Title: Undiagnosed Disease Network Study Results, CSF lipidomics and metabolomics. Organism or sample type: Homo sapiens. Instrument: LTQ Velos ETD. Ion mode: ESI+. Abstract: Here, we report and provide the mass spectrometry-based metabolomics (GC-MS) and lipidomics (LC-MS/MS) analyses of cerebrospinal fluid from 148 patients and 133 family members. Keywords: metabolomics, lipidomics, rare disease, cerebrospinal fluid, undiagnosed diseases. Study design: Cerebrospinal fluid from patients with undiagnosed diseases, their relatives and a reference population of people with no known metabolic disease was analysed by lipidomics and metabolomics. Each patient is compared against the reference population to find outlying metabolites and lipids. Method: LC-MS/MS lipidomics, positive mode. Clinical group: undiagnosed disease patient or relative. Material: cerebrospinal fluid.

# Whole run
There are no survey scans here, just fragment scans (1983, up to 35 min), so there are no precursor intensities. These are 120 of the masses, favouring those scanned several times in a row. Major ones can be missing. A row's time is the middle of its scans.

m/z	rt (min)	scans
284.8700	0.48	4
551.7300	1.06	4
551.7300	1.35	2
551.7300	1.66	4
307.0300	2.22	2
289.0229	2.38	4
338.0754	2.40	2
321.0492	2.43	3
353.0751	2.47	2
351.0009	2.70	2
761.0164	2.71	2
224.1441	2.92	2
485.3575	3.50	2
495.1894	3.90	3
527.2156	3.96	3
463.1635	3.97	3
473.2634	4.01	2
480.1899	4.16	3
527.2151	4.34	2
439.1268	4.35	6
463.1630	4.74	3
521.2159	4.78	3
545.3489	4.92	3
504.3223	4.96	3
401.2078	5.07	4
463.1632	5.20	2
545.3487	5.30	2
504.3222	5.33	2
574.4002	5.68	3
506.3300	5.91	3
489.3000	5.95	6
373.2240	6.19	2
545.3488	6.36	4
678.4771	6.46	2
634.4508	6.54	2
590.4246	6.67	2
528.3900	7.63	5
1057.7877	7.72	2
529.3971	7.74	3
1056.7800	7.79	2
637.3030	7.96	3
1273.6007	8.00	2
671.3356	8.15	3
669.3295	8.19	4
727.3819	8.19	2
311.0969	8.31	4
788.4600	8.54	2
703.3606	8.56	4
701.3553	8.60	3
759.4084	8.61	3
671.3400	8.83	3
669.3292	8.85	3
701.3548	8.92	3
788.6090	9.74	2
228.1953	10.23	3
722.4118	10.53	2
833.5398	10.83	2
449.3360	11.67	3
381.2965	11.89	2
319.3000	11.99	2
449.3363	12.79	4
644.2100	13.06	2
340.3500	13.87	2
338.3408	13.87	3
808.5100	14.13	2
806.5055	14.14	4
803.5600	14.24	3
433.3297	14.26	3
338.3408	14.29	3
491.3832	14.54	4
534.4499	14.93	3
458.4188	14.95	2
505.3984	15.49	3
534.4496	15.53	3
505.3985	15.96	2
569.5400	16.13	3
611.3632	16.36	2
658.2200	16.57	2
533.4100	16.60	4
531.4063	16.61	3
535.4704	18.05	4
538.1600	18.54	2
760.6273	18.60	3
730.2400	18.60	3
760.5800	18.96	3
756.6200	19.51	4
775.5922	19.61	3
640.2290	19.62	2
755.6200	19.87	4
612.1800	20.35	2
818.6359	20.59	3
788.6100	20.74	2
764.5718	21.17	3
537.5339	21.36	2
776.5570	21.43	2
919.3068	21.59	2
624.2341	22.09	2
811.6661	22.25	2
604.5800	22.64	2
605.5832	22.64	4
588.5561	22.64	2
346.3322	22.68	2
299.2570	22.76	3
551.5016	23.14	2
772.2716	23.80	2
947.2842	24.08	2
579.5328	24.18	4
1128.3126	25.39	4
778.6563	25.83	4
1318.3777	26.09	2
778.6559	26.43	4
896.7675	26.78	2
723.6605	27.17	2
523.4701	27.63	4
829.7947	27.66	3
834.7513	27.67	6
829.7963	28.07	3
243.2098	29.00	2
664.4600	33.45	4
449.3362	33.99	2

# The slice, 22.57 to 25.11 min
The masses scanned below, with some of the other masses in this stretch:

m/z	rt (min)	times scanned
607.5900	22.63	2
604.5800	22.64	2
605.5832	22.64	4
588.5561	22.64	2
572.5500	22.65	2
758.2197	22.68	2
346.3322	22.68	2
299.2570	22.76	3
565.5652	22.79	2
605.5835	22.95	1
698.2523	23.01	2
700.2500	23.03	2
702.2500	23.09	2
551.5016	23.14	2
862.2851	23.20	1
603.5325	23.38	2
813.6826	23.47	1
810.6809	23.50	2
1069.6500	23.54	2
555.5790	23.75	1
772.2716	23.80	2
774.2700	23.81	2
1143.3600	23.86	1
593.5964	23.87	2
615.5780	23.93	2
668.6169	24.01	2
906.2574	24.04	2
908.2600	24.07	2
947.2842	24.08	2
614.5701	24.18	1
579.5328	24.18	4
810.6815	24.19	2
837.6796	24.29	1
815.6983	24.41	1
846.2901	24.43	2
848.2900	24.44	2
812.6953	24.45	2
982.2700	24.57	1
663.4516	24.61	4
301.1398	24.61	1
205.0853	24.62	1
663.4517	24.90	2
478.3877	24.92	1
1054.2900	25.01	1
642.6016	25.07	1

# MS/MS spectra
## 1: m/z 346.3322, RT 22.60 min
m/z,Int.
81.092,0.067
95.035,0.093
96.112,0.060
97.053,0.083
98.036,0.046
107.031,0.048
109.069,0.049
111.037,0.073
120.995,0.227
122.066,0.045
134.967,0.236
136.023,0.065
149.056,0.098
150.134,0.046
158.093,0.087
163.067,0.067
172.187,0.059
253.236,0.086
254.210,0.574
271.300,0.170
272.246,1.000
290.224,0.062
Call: Mass differences fit C2H5NO2 to 271.300. By mass alone: 95.035 C3H3N4+.

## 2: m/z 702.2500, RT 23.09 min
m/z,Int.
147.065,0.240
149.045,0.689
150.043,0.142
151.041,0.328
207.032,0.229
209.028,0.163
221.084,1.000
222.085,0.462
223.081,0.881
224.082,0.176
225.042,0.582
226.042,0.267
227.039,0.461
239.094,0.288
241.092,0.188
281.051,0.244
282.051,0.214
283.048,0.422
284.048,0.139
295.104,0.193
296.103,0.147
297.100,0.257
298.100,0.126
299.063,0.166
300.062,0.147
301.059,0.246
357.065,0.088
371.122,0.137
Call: By mass alone: 149.045 C5H9O5+, 147.065 C6H11O4+.

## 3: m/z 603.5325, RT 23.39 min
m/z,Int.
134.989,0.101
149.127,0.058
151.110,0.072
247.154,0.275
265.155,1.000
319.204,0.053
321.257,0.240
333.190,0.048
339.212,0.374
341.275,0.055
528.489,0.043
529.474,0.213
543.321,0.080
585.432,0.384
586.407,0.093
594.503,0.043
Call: Best ion formula, uncertain: C39H71O4+.

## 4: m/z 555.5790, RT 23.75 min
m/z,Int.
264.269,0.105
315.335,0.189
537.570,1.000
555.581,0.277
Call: Formula candidates: C35H75N2O2+, score 0.77. Top candidate: [M+H]+ of C35H74N2O2. Under C35H75N2O2+: assigned ions: 537.570 C35H73N2O+, 264.269 C18H34N+. Mass differences fit H2O to 537.570.

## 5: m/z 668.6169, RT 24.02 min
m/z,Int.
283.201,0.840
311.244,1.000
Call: Best ion formula, uncertain: C41H82NO5+.

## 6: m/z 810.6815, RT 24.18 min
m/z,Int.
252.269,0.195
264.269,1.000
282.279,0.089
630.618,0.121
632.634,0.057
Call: Level 3: HexCer 18:1;O2/24:1 | C48H91NO8 | [M+H]+. Double-bond positions are not determined.
Annotated peaks:
632.634 C42H82NO2+ (loss of C6H10O6)
630.618 C42H80NO2+ (loss of C6H12O6)
282.279 C18H36NO+
264.269 C18H34N+
252.269 C17H34N+

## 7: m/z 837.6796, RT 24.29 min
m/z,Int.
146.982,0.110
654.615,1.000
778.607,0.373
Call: Likely the lipid SM 42:1;O2 (C47H95N2O6P, [M+Na]+).
Annotated peaks:
778.607 C44H86NNaO6P+ (loss of C3H9N)
654.615 C42H81NNaO2+ (loss of C5H14NO4P)
146.982 C2H5NaO4P+

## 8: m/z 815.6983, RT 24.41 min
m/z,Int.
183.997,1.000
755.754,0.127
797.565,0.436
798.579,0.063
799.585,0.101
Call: Best ion formula, uncertain: C47H96N2O6P+. Some main peaks are unassigned, so the spectrum may be mixed.

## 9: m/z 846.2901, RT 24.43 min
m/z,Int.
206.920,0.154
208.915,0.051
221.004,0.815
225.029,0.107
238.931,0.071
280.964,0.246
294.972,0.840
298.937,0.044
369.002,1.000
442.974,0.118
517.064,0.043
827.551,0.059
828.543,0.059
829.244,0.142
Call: Likely siloxane background ion. A better scan would help confirm this.

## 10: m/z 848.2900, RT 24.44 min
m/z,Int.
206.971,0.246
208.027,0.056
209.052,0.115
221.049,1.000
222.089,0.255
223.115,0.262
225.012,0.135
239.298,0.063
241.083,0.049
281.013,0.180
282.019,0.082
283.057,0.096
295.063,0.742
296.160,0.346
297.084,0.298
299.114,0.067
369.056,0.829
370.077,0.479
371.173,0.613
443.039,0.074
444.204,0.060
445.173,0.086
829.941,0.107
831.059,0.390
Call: Likely siloxane background ion. A better scan would help confirm this.

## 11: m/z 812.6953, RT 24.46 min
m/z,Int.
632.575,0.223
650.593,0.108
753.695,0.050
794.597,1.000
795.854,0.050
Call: Best ion formula, uncertain: C48H94NO8+. A better scan would help confirm this.

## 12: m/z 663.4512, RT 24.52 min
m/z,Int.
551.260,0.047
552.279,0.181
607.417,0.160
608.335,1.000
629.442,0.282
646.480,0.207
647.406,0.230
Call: The ion is C42H64O4P+. A better scan would help confirm this. Some main peaks are unassigned, so the spectrum may be mixed.

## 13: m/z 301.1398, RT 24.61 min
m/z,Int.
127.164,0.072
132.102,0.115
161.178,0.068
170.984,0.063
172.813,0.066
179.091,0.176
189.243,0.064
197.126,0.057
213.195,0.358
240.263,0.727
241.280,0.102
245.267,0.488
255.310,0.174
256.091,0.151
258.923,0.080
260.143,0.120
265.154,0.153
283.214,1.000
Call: Best ion formula, uncertain: C16H22NaO4+. A better scan would help confirm this.

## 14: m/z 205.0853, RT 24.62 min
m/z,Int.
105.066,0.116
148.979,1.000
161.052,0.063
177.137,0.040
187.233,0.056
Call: The ion is C12H13O3+. A better scan would help confirm this. Some main peaks are unassigned, so the spectrum may be mixed.

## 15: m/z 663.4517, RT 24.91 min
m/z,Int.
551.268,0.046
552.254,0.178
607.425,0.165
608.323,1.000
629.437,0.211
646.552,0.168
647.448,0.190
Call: The ion is C42H64O4P+. A better scan would help confirm this. Some main peaks are unassigned, so the spectrum may be mixed.

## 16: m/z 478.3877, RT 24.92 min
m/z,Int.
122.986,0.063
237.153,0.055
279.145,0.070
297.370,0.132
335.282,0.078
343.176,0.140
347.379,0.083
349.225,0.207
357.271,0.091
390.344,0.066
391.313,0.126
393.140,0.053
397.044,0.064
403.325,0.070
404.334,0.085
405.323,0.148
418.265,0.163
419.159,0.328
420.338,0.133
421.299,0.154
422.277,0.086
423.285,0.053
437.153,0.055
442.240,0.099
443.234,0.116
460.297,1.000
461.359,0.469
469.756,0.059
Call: Best ion formula, uncertain: C29H52NO4+. A better scan would help confirm this. Some main peaks are unassigned, so the spectrum may be mixed.

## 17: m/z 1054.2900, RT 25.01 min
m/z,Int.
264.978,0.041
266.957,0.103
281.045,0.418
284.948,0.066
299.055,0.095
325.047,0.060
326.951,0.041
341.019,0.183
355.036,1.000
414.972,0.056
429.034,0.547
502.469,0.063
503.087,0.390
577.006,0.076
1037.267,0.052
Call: Likely siloxane background ion. A better scan would help confirm this.

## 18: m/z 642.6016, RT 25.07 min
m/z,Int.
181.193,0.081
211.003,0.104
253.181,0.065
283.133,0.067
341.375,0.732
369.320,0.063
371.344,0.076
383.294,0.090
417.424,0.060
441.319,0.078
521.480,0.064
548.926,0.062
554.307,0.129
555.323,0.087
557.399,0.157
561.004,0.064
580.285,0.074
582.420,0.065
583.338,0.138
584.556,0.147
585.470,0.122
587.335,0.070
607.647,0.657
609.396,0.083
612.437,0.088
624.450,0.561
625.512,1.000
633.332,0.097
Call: Best ion formula, uncertain: C39H80NO5+.

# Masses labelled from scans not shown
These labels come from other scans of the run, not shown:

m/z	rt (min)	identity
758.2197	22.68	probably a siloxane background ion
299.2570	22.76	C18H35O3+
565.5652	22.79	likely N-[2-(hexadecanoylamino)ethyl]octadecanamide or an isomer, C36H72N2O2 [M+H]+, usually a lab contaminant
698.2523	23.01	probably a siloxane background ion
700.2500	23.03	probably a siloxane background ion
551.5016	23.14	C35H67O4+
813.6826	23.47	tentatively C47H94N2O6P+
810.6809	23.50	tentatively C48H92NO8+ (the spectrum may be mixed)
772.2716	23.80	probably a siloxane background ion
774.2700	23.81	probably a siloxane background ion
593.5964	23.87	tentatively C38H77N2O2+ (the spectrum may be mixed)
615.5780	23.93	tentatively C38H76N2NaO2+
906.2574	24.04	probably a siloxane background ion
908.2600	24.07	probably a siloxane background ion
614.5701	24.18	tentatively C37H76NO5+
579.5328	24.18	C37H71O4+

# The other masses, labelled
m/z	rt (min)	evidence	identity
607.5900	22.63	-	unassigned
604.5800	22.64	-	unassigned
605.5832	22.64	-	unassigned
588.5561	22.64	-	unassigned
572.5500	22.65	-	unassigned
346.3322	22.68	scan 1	unassigned
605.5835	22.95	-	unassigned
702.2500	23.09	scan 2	unassigned
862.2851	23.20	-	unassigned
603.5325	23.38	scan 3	tentatively C39H71O4+
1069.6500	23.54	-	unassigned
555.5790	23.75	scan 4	unassigned
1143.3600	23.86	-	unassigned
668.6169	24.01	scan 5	tentatively C41H82NO5+
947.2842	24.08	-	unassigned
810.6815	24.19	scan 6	HexCer 18:1;O2/24:1, C48H91NO8 [M+H]+
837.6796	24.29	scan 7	likely SM 42:1;O2, C47H95N2O6P [M+Na]+
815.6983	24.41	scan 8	tentatively C47H96N2O6P+ (the spectrum may be mixed)
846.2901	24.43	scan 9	probably a siloxane background ion
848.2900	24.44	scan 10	probably a siloxane background ion
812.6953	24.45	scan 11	tentatively C48H94NO8+
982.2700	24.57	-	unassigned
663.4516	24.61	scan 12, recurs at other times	probably C42H64O4P+ (the spectrum may be mixed) (perhaps background, or a peak's tail)
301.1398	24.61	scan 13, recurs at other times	tentatively C16H22NaO4+ (perhaps background, or a peak's tail)
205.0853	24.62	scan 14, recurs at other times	probably C12H13O3+ (the spectrum may be mixed) (perhaps background, or a peak's tail)
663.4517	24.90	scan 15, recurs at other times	probably C42H64O4P+ (the spectrum may be mixed) (perhaps background, or a peak's tail)
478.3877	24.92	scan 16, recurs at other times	tentatively C29H52NO4+ (the spectrum may be mixed) (perhaps background, or a peak's tail)
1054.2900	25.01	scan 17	probably a siloxane background ion
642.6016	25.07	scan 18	tentatively C39H80NO5+